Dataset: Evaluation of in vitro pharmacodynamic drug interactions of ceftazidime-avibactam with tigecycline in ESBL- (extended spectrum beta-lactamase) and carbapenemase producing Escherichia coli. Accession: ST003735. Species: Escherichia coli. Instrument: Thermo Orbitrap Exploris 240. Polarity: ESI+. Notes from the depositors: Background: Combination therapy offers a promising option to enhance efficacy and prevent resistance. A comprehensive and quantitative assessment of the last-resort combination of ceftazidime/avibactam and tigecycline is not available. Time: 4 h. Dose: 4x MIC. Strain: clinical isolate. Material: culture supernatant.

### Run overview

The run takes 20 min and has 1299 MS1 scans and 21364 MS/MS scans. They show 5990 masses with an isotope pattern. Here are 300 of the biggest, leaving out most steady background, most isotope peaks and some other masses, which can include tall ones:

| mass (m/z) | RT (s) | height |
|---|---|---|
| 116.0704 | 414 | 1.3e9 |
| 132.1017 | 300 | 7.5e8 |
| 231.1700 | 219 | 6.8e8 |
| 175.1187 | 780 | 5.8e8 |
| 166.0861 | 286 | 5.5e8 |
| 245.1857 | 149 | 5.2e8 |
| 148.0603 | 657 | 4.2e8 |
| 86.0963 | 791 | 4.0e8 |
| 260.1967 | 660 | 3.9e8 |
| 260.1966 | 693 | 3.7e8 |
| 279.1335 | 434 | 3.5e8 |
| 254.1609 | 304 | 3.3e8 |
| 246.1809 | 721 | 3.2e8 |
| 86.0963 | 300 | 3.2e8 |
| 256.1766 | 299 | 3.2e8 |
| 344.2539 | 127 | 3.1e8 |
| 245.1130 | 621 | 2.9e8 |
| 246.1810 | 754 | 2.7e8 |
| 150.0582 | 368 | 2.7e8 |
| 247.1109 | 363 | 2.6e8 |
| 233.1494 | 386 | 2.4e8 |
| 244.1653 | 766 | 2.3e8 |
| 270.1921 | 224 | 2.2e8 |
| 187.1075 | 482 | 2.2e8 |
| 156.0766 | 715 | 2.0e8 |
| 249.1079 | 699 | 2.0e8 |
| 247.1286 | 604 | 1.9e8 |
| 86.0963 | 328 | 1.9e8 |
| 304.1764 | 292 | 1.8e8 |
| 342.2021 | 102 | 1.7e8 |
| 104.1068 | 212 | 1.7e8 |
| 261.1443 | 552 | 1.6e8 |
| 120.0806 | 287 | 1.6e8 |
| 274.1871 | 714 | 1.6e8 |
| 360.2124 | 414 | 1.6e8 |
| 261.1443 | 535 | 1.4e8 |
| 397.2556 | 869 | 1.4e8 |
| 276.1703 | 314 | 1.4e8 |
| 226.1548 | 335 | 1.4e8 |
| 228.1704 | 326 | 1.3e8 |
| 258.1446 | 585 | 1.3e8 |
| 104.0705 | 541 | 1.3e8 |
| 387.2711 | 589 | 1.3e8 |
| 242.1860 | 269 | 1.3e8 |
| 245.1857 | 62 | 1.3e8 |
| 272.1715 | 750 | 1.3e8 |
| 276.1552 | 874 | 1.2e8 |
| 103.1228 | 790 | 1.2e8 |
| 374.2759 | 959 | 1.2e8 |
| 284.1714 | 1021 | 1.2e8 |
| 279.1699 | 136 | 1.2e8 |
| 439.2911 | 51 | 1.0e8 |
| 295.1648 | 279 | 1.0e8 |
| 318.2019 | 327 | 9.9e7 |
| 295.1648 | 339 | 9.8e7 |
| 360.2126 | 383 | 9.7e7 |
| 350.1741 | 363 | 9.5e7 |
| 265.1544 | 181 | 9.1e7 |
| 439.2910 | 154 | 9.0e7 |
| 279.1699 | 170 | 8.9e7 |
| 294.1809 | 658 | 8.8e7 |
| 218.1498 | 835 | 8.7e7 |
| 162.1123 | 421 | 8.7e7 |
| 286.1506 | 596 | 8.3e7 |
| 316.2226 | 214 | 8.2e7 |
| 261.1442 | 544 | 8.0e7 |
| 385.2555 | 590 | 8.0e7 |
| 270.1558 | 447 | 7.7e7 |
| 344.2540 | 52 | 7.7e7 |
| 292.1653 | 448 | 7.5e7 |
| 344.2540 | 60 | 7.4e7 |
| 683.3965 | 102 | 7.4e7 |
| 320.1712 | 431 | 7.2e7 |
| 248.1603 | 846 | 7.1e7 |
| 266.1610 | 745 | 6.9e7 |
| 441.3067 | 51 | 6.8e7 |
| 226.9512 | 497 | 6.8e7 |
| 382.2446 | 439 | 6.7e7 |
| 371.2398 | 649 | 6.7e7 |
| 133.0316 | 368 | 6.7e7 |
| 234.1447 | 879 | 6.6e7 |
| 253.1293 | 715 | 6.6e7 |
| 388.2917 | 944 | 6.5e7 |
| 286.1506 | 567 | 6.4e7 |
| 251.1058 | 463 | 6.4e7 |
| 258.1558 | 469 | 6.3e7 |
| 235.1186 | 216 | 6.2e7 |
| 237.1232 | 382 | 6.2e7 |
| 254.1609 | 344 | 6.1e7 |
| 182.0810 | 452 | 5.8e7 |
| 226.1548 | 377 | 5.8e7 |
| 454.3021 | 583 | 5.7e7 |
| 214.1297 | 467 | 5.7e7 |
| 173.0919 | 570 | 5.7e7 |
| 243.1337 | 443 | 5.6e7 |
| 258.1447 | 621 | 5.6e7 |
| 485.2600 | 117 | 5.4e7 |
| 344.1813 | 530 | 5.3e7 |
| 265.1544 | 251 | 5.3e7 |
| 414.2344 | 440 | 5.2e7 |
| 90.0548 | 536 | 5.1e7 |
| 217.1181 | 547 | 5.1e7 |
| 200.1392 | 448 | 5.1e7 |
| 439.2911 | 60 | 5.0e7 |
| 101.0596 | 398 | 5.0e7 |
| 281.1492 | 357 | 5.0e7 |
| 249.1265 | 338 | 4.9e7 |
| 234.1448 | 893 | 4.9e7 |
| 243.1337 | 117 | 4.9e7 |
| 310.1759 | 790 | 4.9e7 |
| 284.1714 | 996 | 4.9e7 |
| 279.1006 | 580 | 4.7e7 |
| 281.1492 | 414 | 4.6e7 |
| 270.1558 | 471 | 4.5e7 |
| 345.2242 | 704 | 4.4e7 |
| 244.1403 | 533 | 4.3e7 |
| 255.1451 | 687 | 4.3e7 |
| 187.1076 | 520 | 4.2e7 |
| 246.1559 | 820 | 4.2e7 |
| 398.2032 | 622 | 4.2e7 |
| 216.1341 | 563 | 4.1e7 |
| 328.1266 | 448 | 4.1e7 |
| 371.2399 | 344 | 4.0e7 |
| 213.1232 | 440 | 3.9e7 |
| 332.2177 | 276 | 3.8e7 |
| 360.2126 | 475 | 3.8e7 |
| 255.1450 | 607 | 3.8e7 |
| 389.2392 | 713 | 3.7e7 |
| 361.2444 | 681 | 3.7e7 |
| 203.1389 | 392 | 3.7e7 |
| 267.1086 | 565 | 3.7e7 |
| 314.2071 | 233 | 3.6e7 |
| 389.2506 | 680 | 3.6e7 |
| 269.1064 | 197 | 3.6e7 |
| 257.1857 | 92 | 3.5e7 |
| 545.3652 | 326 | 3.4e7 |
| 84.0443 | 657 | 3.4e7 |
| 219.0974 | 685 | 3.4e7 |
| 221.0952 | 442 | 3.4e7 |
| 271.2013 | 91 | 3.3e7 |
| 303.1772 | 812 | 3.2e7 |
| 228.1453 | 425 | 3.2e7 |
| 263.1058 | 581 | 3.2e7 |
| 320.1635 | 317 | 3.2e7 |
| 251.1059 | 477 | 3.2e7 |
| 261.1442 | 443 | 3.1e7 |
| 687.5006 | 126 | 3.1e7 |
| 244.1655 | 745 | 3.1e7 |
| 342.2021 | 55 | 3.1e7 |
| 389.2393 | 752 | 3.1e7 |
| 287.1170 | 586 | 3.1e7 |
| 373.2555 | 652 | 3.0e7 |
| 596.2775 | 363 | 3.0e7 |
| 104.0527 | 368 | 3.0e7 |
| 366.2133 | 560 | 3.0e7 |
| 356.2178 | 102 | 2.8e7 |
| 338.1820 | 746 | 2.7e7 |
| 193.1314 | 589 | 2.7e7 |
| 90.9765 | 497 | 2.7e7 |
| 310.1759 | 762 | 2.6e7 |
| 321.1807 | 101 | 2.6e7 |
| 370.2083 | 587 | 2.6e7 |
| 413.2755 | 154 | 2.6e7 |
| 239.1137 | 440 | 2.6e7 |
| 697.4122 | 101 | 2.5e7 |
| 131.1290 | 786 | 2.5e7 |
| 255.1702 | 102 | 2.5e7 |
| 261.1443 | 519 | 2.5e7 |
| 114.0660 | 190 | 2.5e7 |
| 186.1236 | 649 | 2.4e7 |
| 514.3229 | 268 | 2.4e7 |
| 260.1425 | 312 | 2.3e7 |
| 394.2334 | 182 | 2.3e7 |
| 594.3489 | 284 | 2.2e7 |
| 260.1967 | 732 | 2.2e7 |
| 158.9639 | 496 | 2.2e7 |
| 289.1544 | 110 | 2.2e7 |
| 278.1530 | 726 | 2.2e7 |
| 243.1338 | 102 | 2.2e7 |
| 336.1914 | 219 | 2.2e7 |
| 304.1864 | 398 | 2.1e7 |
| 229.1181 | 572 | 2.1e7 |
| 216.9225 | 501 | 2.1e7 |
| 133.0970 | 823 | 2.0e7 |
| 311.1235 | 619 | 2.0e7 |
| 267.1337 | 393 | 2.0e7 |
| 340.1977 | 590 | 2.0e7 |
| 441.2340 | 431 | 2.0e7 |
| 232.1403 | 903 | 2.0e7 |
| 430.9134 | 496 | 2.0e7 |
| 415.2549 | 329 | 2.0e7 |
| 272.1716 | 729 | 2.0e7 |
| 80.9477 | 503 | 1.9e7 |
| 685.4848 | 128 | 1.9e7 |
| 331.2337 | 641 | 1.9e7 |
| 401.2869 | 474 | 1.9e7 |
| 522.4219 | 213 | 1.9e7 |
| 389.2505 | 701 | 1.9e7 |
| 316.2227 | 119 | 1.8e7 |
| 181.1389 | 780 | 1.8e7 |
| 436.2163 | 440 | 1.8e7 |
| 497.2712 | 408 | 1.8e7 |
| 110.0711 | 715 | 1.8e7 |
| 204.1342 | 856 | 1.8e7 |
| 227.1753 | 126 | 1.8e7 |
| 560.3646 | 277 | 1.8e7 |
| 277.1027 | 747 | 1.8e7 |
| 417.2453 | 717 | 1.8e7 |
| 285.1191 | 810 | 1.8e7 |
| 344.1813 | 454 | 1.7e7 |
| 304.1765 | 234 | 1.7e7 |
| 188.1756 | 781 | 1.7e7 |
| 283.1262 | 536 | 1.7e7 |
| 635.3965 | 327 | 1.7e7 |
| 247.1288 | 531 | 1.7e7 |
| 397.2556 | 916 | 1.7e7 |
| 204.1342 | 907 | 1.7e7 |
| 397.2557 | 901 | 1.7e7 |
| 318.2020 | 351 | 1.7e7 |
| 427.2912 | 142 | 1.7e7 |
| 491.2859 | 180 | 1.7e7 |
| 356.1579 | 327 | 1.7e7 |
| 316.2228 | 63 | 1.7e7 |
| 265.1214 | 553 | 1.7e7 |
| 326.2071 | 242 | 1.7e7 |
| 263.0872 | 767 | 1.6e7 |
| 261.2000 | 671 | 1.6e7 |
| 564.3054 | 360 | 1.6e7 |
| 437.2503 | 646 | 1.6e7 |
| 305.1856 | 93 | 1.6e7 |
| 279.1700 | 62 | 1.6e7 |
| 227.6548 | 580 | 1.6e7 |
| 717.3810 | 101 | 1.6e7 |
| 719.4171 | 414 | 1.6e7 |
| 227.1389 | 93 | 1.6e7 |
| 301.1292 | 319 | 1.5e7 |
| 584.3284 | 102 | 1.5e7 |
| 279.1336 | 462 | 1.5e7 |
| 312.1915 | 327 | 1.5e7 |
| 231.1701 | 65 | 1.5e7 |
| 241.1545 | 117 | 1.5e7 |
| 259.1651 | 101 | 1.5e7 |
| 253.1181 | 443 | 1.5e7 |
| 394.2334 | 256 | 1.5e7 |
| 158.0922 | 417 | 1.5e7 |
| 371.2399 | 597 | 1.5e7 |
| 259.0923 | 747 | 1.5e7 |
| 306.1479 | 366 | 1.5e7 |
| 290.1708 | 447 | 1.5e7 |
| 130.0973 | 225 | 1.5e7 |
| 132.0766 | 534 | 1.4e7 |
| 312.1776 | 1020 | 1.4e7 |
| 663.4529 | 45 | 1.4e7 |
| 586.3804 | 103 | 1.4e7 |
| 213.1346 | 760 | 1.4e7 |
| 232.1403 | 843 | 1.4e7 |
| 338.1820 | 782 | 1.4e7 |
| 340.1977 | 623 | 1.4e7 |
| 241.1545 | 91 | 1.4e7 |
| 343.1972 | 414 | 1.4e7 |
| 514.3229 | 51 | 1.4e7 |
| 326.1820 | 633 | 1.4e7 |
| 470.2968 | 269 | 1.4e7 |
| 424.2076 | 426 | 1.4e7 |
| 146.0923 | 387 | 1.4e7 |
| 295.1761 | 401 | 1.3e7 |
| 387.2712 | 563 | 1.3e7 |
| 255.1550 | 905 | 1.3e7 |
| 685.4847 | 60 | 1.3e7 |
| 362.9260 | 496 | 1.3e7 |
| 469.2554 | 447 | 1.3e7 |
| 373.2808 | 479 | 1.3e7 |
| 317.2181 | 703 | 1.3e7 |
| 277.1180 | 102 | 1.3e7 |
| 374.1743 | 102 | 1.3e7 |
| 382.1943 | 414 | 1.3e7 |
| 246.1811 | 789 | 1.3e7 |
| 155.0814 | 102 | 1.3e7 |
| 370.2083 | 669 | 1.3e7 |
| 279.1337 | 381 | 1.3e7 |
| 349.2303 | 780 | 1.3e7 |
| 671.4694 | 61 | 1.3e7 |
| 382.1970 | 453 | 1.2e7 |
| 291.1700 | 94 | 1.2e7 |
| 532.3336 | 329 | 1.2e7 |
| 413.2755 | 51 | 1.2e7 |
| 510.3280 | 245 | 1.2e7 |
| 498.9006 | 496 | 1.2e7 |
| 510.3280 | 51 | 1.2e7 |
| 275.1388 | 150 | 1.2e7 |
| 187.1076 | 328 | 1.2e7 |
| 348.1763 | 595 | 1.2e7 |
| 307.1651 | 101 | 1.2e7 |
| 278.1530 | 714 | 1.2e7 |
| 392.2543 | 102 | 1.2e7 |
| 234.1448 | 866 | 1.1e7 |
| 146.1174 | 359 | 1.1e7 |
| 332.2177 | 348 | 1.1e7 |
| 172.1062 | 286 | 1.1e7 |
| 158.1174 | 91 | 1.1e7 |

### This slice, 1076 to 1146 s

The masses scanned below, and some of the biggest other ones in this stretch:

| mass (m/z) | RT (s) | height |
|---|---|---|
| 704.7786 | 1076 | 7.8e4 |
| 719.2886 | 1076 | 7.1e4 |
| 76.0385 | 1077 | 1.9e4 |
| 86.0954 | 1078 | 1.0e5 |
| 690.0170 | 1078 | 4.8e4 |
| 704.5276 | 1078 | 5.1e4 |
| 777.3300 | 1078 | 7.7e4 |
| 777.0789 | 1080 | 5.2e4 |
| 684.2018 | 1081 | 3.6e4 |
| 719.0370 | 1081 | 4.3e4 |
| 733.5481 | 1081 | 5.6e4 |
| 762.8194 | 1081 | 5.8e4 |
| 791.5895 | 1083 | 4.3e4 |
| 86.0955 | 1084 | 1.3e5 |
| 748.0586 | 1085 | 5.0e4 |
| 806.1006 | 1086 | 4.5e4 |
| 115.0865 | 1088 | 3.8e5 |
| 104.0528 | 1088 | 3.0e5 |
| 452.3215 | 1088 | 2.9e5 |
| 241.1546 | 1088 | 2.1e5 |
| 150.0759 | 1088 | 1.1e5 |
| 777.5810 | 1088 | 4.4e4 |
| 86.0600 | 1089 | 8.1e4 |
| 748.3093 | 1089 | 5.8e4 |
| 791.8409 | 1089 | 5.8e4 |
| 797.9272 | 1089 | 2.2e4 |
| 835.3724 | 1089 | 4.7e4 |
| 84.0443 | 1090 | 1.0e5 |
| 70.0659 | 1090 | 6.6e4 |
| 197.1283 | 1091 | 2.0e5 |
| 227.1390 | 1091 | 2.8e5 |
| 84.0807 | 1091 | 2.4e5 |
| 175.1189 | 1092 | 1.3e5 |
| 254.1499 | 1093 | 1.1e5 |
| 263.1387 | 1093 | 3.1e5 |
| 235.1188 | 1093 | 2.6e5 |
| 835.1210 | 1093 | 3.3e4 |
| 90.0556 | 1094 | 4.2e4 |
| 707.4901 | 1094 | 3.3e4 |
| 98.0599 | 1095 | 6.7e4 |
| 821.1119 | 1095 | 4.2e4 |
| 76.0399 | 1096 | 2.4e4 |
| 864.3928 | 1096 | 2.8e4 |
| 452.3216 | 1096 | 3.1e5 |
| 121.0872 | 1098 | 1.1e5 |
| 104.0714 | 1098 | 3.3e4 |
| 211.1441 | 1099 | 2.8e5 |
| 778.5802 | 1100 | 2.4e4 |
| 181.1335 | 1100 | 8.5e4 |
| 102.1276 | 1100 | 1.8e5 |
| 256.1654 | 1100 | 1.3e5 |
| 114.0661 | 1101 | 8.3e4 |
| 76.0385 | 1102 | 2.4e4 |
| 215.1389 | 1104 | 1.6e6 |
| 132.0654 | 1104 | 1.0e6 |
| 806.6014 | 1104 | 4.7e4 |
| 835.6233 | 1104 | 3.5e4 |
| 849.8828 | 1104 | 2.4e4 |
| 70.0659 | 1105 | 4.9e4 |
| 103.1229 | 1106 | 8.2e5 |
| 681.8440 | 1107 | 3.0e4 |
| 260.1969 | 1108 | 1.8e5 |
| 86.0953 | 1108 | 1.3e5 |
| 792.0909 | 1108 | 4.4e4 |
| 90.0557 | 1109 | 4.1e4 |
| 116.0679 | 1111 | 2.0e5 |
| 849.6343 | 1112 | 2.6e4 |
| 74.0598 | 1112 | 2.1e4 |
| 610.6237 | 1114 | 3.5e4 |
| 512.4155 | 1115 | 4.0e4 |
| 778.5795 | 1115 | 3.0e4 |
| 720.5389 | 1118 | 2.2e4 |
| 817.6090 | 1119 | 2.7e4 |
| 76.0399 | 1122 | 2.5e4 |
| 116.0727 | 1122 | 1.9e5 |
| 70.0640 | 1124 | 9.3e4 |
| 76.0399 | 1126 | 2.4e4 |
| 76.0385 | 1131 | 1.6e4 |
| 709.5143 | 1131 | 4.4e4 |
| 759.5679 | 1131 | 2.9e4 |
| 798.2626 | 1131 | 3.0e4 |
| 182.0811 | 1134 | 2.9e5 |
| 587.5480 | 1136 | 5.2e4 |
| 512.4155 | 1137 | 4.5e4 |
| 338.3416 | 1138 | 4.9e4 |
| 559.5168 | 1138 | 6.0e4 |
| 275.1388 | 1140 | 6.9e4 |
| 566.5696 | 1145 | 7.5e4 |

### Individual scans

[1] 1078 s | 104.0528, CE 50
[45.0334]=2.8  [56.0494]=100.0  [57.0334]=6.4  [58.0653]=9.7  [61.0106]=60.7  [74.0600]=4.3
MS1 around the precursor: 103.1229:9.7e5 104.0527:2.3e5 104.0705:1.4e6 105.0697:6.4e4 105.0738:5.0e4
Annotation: Peaks explained: 61.0106 C2H5S+, 58.0653 C3H8N+, 56.0494 C3H6N+. Ion formula C4H10NS+; adduct and structure open. May be an in-source fragment.

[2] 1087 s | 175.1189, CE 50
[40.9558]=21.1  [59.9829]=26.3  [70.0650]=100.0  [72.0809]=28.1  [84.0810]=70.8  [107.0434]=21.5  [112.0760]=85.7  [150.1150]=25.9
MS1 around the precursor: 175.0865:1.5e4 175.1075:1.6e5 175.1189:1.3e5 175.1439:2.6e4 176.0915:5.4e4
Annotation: Fragment formulas: 84.0810 C5H10N+, 72.0809 C4H10N+, 70.0650 C4H8N+. Likely Arginine, NC(N)=NCCCC(N)C(=O)O (C6H14N4O2, [M+H]+). Class: Carboxylic acids and derivatives. The spectrum may be mixed.
Structure candidates for C6H14N4O2 [M+H]+, most likely first:
Arginine, NC(N)=NCCCC(N)C(=O)O: 71%
something else: 29%

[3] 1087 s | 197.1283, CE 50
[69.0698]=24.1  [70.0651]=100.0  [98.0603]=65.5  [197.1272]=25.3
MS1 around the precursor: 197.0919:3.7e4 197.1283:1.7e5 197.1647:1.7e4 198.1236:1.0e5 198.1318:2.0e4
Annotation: Assigned product ions: 98.0603 C5H8NO+, 70.0651 C4H8N+, 69.0698 C5H9+. Ion C10H17N2O2+, likely [M+H]+ of C10H16N2O2; structure open.

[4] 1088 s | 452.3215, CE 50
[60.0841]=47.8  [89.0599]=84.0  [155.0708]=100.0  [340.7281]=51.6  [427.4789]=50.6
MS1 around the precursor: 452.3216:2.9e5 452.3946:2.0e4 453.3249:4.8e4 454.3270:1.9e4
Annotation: [M+NH4]+ of C22H42O8; best candidate, uncertain: Bis[2-(2-butoxyethoxy)ethyl] hexandioate, CCCCOCCOCCOC(=O)CCCCC(=O)OCCOCCOCCCC. A better scan would help confirm this.
Structure candidates for C22H42O8 [M+NH4]+, most likely first:
Bis[2-(2-butoxyethoxy)ethyl] hexandioate, CCCCOCCOCCOC(=O)CCCCC(=O)OCCOCCOCCCC: 56%
CCCCCCCCOCCOCCOCCOCCOC(=O)CCCCC(=O)O: 4%
bis[2-[2-(2-methylpropoxy)ethoxy]ethyl] hexanedioate, CC(C)COCCOCCOC(=O)CCCCC(=O)OCCOCCOCC(C)C: 3%
something else: 37%

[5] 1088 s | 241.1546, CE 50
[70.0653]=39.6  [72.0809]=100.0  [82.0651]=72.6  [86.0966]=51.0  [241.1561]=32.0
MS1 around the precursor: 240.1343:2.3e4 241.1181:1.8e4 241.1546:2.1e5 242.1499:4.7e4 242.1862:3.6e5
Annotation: Assigned product ions: 86.0966 C5H12N+, 82.0651 C5H8N+, 72.0809 C4H10N+, 70.0653 C4H8N+. Ion C12H21N2O3+, likely [M+H]+ of C12H20N2O3; structure open. Class: Carboxylic acids and derivatives.

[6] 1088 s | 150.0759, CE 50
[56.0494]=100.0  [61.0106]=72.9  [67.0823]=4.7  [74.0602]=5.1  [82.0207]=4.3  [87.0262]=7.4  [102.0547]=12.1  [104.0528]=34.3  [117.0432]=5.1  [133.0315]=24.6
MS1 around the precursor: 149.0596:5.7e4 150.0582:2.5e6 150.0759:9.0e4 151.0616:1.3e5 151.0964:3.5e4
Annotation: Fragment formulas: 102.0547 C4H8NO2+, 74.0602 C3H8NO+, 56.0494 C3H6N+. Ion C5H12NO4+, likely [M+H]+ of C5H11NO4; structure open. Much of the strong signal is not assigned to this ion. The spectrum may be mixed.

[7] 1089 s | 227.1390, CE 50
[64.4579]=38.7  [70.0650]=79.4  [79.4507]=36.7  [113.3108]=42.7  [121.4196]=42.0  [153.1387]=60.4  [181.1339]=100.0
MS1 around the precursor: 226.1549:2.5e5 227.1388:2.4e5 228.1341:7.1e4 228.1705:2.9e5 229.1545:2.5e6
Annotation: Neutral losses: CH2O2 to 181.1339, C2H2O3 to 153.1387. Assigned ions: 181.1339 C10H17N2O+, 70.0650 C4H8N+. Ion C11H19N2O3+, likely [M+H]+ of C11H18N2O3; structure open. Class: Carboxylic acids and derivatives.

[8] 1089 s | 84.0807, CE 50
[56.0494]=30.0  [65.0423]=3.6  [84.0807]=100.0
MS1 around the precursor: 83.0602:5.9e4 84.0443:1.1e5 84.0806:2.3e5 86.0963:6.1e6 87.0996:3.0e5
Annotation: Neutral losses: C2H4 to 56.0494. Ion formula C5H10N+; adduct and structure open. A better scan would help confirm this.

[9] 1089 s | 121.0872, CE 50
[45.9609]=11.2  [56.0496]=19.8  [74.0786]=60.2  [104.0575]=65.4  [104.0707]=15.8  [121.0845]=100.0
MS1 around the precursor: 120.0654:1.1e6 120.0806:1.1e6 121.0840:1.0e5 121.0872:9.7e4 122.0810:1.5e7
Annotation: Fragments with one fitting formula: 56.0496 C3H6N+. The spectrum may be mixed.

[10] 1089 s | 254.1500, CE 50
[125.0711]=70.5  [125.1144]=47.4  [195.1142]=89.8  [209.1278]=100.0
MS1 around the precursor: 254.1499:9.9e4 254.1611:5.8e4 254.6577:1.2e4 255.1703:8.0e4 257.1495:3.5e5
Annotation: Neutral losses: CH3NO to 209.1278. Ion formula C12H20N3O3+; adduct and structure open. Class: Carboxylic acids and derivatives. A better scan would help confirm this.

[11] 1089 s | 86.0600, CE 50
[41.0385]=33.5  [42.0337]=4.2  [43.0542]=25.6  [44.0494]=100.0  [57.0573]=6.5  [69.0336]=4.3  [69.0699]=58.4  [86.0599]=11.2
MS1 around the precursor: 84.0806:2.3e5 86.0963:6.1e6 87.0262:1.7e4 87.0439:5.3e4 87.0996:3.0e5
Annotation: Neutral losses: C2H2O to 44.0494, CH3NO to 41.0385. Peaks explained: 69.0336 C4H5O+, 44.0494 C2H6N+, 43.0542 C3H7+, 41.0385 C3H5+. Ion C4H8NO+, likely [M+H]+ of C4H7NO; structure open. The spectrum may be mixed.
Structure candidates for C4H7NO [M+H]+, most likely first:
pyrrolidin-3-one, O=C1CCNC1: 10%
2-methylazetidin-3-one, CC1NCC1=O: 3%
something else: 87%

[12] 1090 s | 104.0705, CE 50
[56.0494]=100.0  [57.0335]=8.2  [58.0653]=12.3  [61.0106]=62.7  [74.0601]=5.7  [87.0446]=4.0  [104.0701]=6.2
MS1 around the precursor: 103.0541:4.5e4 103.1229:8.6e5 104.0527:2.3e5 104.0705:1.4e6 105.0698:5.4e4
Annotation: Neutral losses: CH2O2 to 58.0653. Fragments: 74.0601 C3H8NO+, 58.0653 C3H8N+, 57.0335 C3H5O+, 56.0494 C3H6N+. Ion C4H10NO2+, likely [M+H]+ of C4H9NO2; structure open.
Structure candidates for C4H9NO2 [M+H]+, most likely first:
(3-aminooxetan-3-yl)methanol, NC1(CO)COC1: 11%
something else: 89%

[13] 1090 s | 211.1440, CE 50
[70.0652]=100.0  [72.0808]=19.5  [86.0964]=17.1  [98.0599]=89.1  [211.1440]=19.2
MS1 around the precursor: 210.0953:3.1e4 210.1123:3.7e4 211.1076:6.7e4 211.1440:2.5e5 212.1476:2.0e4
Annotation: Ion C11H19N2O2+, likely [M+H]+ of C11H18N2O2; structure open. Class: Carboxylic acids and derivatives.
Structure candidates for C11H18N2O2 [M+H]+, most likely first:
Cyclo(proline-leucine), CC(C)CC1NC(=O)C2CCCN2C1=O: 14%
something else: 86%

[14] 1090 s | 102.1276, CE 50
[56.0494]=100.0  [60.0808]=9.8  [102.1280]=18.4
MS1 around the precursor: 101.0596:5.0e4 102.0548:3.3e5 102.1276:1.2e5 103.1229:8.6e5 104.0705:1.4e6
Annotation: Ion formula C6H16N+; adduct and structure open. The spectrum may be mixed.

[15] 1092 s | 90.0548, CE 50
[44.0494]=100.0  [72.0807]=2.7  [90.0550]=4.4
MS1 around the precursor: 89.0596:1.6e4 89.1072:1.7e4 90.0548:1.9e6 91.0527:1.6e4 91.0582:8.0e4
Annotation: Neutral losses: CH2O2 to 44.0494. [M+H]+ of C3H7NO2; best candidate, uncertain: Alanine, CC(N)C(=O)O. Class: Carboxylic acids and derivatives.
Structure candidates for C3H7NO2 [M+H]+, most likely first:
Alanine, CC(N)C(=O)O: 51%
Sarcosine, CNCC(=O)O: 13%
something else: 36%

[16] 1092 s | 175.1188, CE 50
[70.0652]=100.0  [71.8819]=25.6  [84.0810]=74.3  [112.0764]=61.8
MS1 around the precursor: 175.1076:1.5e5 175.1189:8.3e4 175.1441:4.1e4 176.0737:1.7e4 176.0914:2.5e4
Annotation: Assigned product ions: 84.0810 C5H10N+, 70.0652 C4H8N+. Ion C6H15N4O2+, likely [M+H]+ of C6H14N4O2; structure open. The spectrum may be mixed.
Structure candidates for C6H14N4O2 [M+H]+, most likely first:
Arginine, NC(N)=NCCCC(N)C(=O)O: 37%
something else: 63%

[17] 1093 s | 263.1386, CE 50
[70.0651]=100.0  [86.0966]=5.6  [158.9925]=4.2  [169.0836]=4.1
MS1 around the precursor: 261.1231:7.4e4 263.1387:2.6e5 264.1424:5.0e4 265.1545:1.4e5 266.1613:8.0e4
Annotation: Peaks explained: 86.0966 C5H12N+, 70.0651 C4H8N+. Ion formula probably C14H19N2O3+.
Structure candidates for C14H18N2O3 [M+H]+, most likely first:
Prolylyphenylalanine, O=C(O)C(Cc1ccccc1)NC(=O)C1CCCN1: 29%
something else: 71%

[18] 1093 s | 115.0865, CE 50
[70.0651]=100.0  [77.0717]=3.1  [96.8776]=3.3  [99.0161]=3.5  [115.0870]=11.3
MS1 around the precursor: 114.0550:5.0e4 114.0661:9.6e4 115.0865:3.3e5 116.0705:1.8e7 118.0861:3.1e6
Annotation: Neutral losses: CH3NO to 70.0651. Ion C5H11N2O+, likely [M+H]+ of C5H10N2O; structure open. Class: Carboxylic acids and derivatives.

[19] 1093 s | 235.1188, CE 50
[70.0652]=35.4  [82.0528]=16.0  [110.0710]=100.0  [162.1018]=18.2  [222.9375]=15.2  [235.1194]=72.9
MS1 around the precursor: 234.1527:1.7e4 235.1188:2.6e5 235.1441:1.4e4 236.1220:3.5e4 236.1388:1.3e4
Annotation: Fragments: 110.0710 C5H8N3+, 70.0652 C4H8N+. Likely Cyclo(his-pro), O=C1C(Cc2cnc[nH]2)N=C(O)C2CCCN12 (C11H14N4O2, [M+H]+). Class: Carboxylic acids and derivatives.
Structure candidates for C11H14N4O2 [M+H]+, most likely first:
Cyclo(his-pro), O=C1C(Cc2cnc[nH]2)N=C(O)C2CCCN12: 85%
something else: 15%

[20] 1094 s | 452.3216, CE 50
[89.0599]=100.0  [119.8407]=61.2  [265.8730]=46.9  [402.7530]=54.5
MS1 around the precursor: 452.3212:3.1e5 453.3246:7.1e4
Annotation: Ion formula C22H46NO8+; adduct and structure open. A better scan would help confirm this. Much of the strong signal is not assigned to this ion.

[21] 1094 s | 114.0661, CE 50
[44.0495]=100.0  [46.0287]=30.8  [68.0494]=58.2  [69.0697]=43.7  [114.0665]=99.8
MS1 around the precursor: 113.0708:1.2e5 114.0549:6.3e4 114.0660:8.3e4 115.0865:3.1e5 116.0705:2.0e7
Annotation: Fragment formulas: 46.0287 CH4NO+, 44.0495 C2H6N+. Ion C4H8N3O+, likely [M+H]+ of C4H7N3O; structure open. The spectrum may be mixed.
Structure candidates for C4H7N3O [M+H]+, most likely first:
Creatinine, CN1CC(=O)NC1=N: 14%
something else: 86%

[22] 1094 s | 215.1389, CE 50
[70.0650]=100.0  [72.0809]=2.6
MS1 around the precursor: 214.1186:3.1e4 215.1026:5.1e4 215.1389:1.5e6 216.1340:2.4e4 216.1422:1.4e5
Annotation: [M+H]+ of C10H18N2O3; probably H-Pro-Val-OH, CC(C)C(NC(=O)C1CCCN1)C(=O)O or a near isomer. Class: Carboxylic acids and derivatives.

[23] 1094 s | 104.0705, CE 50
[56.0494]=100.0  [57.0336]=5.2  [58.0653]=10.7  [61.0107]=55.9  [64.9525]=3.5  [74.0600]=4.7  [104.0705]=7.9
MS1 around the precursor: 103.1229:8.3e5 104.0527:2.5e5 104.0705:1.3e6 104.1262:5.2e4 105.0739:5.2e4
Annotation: Neutral losses: CH2O2 to 58.0653. Assigned ions: 74.0600 C3H8NO+, 58.0653 C3H8N+, 57.0336 C3H5O+, 56.0494 C3H6N+. Ion C4H10NO2+, likely [M+H]+ of C4H9NO2; structure open.
Structure candidates for C4H9NO2 [M+H]+, most likely first:
(3-aminooxetan-3-yl)methanol, NC1(CO)COC1: 11%
something else: 89%

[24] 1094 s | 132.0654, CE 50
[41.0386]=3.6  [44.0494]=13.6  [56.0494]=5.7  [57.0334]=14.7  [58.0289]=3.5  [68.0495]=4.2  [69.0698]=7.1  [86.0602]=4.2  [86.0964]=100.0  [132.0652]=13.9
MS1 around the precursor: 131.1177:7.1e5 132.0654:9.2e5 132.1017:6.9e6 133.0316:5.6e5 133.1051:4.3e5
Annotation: Fragments: 86.0602 C4H8NO+, 68.0495 C4H6N+, 57.0334 C3H5O+, 56.0494 C3H6N+, 44.0494 C2H6N+. Ion formula C5H10NO3+; adduct and structure open. Much of the strong signal is not assigned to this ion. The spectrum may be mixed.

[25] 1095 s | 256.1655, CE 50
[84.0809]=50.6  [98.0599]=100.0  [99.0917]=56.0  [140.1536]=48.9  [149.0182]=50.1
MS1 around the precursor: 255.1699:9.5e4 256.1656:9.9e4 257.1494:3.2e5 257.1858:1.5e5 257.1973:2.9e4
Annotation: Peaks explained: 99.0917 C5H11N2+, 98.0599 C5H8NO+, 84.0809 C5H10N+. Ion formula probably C12H22N3O3+.
Structure candidates for C12H21N3O3 [M+H]+, most likely first:
COC(=O)CCC1CNC(=O)C2NCCC2N1C: 28%
something else: 72%

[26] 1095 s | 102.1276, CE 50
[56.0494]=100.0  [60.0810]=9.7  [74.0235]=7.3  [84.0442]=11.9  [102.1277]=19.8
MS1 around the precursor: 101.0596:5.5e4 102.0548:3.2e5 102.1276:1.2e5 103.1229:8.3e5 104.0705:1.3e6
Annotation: Ion formula C6H16N+; adduct and structure open. The spectrum may be mixed.

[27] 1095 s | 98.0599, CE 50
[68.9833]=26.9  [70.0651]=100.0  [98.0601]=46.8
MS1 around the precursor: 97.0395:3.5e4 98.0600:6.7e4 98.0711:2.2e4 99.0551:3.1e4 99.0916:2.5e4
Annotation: Neutral losses: CO to 70.0651. [M+H-H2O]+ of C5H9NO2; best candidate, uncertain: Proline, O=C(O)C1CCCN1. A better scan would help confirm this.
Structure candidates for C5H9NO2 [M+H-H2O]+, most likely first:
Proline, O=C(O)C1CCCN1: 53%
something else: 47%

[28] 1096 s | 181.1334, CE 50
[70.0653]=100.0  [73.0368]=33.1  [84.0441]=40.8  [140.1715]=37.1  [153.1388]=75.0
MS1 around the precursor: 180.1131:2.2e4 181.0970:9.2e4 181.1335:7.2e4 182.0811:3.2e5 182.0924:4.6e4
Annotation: Neutral losses: CO to 153.1388. Fragment formulas: 153.1388 C9H17N2+, 84.0441 C4H6NO+, 70.0653 C4H8N+. Ion C10H17N2O+, likely [M+H]+ of C10H16N2O; structure open. The spectrum may be mixed.
Structure candidates for C10H16N2O [M+H]+, most likely first:
Smipine, O=CN1CCCCC1C1=NCCC1: 15%
2-(3,4-dihydro-2H-pyrrol-4-yl)piperidine-1-carbaldehyde, O=CN1CCCCC1C1C=NCC1: 8%
something else: 77%

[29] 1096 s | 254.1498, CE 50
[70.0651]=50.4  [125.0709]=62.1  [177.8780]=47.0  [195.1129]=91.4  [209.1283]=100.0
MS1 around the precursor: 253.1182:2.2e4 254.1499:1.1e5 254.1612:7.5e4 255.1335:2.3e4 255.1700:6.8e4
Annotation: Neutral losses: CH3NO to 209.1283. Assigned product ions: 209.1283 C11H17N2O2+, 195.1129 C10H15N2O2+, 125.0709 C6H9N2O+. Ion formula probably C12H20N3O3+.

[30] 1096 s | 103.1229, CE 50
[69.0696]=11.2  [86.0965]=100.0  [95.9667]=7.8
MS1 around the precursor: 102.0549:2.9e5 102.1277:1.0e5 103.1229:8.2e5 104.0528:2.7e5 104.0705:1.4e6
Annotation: Neutral losses: NH3 to 86.0965. Ion C5H15N2+, likely [M+H]+ of C5H14N2; structure open. Class: Organonitrogen compounds.
Structure candidates for C5H14N2 [M+H]+, most likely first:
Cadaverine, NCCCCCN: 37%
Dimethylaminopropylamine, CN(C)CCCN: 6%
N'-methyl-N'-propan-2-ylmethanediamine, CC(C)N(C)CN: 6%
something else: 51%

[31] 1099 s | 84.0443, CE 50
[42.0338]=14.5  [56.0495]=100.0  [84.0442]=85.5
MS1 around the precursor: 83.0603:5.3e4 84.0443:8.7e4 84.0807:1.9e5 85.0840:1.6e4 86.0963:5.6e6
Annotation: Fragments: 56.0495 C3H6N+, 42.0338 C2H4N+. Ion formula C4H6NO+; adduct and structure open.

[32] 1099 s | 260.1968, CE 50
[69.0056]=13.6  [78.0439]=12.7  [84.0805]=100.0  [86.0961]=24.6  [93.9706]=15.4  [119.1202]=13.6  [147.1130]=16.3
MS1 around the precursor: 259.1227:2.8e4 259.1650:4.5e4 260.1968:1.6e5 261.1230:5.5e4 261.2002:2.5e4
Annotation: Assigned product ions: 147.1130 C6H15N2O2+, 86.0961 C5H12N+, 84.0805 C5H10N+. Ion C12H26N3O3+, likely [M+H]+ of C12H25N3O3; structure open. Class: Carboxylic acids and derivatives.
Structure candidates for C12H25N3O3 [M+H]+, most likely first:
leucyllysine, CC(C)CC(N)C(=O)NC(CCCCN)C(=O)O: 4%
H-Lys-Leu-OH, CC(C)CC(NC(=O)C(N)CCCCN)C(=O)O: 3%
Lysyl-Isoleucine, CCC(C)C(NC(=O)C(N)CCCCN)C(=O)O: 3%
something else: 90%

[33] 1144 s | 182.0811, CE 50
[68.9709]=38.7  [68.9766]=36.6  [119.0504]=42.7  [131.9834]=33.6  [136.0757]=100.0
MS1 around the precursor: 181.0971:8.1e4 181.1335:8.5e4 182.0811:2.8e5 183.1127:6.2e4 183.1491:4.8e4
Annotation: Neutral losses: CH2O2 to 136.0757. Ion C9H12NO3+, likely [M+H]+ of C9H11NO3; structure open.

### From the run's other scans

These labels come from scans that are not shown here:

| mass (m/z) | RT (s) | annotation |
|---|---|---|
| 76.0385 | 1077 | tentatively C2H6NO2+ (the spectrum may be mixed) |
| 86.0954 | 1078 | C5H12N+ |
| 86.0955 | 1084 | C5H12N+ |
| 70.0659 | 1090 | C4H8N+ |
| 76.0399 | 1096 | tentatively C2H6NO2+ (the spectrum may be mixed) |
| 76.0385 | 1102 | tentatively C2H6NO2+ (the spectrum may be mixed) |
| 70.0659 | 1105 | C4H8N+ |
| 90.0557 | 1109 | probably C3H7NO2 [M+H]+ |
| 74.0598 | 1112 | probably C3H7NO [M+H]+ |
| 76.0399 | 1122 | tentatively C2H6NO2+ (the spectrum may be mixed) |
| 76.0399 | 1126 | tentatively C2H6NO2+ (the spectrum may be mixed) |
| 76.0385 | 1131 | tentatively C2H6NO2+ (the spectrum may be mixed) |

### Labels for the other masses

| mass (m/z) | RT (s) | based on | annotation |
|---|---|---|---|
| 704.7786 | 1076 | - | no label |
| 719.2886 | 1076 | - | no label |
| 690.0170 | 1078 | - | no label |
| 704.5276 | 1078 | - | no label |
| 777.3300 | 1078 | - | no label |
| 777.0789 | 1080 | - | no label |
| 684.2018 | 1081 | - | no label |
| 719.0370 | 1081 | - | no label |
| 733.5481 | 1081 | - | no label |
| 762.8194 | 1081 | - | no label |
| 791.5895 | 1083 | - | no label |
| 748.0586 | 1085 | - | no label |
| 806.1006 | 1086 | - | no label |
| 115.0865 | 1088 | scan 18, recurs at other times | probably C5H10N2O [M+H]+ (perhaps background, or a peak's tail) |
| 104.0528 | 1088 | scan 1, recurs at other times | C4H10NS+ (perhaps background, or a peak's tail) |
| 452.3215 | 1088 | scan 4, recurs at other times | tentatively Bis[2-(2-butoxyethoxy)ethyl] hexandioate, C22H42O8 [M+NH4]+, usually a lab contaminant (perhaps background, or a peak's tail) |
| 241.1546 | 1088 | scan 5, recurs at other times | probably C12H20N2O3 [M+H]+ (perhaps background, or a peak's tail) |
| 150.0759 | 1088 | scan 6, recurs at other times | probably C5H11NO4 [M+H]+ (the spectrum may be mixed) (perhaps background, or a peak's tail) |
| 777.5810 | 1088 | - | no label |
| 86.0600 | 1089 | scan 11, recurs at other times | probably C4H7NO [M+H]+ (the spectrum may be mixed) (perhaps background, or a peak's tail) |
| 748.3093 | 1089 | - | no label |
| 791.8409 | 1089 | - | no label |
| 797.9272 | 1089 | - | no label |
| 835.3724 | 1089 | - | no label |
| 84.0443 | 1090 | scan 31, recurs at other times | C4H6NO+ (perhaps background, or a peak's tail) |
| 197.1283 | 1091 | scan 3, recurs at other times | probably C10H16N2O2 [M+H]+ (perhaps background, or a peak's tail) |
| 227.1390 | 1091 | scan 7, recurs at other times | probably C11H18N2O3 [M+H]+ (perhaps background, or a peak's tail) |
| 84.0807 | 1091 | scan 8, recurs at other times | probably C5H10N+ (perhaps background, or a peak's tail) |
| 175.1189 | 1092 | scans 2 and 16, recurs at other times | likely Arginine, C6H14N4O2 [M+H]+ (the spectrum may be mixed) (perhaps background, or a peak's tail) |
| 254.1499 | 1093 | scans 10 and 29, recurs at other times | probably C12H20N3O3+ (perhaps background, or a peak's tail) |
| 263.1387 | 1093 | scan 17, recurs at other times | tentatively C14H19N2O3+ (perhaps background, or a peak's tail) |
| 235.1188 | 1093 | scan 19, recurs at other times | likely Cyclo(his-pro), C11H14N4O2 [M+H]+ (perhaps background, or a peak's tail) |
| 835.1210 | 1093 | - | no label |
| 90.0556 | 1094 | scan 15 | tentatively Alanine, C3H7NO2 [M+H]+ |
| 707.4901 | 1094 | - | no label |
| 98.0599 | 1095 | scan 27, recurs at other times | tentatively Proline, C5H9NO2 [M+H-H2O]+ (perhaps background, or a peak's tail) |
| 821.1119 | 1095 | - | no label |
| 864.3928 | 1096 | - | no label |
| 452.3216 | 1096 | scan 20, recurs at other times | probably C22H46NO8+ (the spectrum may be mixed) (perhaps background, or a peak's tail) |
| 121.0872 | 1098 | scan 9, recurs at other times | no label (perhaps background, or a peak's tail) |
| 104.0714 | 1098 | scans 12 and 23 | probably C4H9NO2 [M+H]+ |
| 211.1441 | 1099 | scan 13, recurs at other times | probably C11H18N2O2 [M+H]+ (perhaps background, or a peak's tail) |
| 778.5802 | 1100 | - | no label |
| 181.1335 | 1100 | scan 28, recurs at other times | probably C10H16N2O [M+H]+ (the spectrum may be mixed) (perhaps background, or a peak's tail) |
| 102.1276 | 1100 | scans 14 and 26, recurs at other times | probably C6H16N+ (the spectrum may be mixed) (perhaps background, or a peak's tail) |
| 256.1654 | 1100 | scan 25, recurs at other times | tentatively C12H22N3O3+ (perhaps background, or a peak's tail) |
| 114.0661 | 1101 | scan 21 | probably C4H7N3O [M+H]+ (the spectrum may be mixed) |
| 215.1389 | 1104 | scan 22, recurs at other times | likely H-Pro-Val-OH or an isomer, C10H18N2O3 [M+H]+ (perhaps background, or a peak's tail) |
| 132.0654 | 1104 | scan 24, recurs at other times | probably C5H10NO3+ (the spectrum may be mixed) (perhaps background, or a peak's tail) |
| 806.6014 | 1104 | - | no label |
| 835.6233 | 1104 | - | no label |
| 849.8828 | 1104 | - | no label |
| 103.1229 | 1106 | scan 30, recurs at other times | probably C5H14N2 [M+H]+ (perhaps background, or a peak's tail) |
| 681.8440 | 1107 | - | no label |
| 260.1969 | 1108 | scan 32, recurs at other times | probably C12H25N3O3 [M+H]+ (perhaps background, or a peak's tail) |
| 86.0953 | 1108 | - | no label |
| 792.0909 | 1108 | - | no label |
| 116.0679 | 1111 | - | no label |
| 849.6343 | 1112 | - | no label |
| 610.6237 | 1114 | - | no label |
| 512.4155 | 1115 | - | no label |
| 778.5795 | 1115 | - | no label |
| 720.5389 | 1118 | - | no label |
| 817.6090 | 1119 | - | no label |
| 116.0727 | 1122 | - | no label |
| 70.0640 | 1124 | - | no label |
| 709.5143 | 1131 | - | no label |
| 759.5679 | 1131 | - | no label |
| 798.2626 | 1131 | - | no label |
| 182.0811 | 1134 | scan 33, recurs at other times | probably C9H11NO3 [M+H]+ (perhaps background, or a peak's tail) |
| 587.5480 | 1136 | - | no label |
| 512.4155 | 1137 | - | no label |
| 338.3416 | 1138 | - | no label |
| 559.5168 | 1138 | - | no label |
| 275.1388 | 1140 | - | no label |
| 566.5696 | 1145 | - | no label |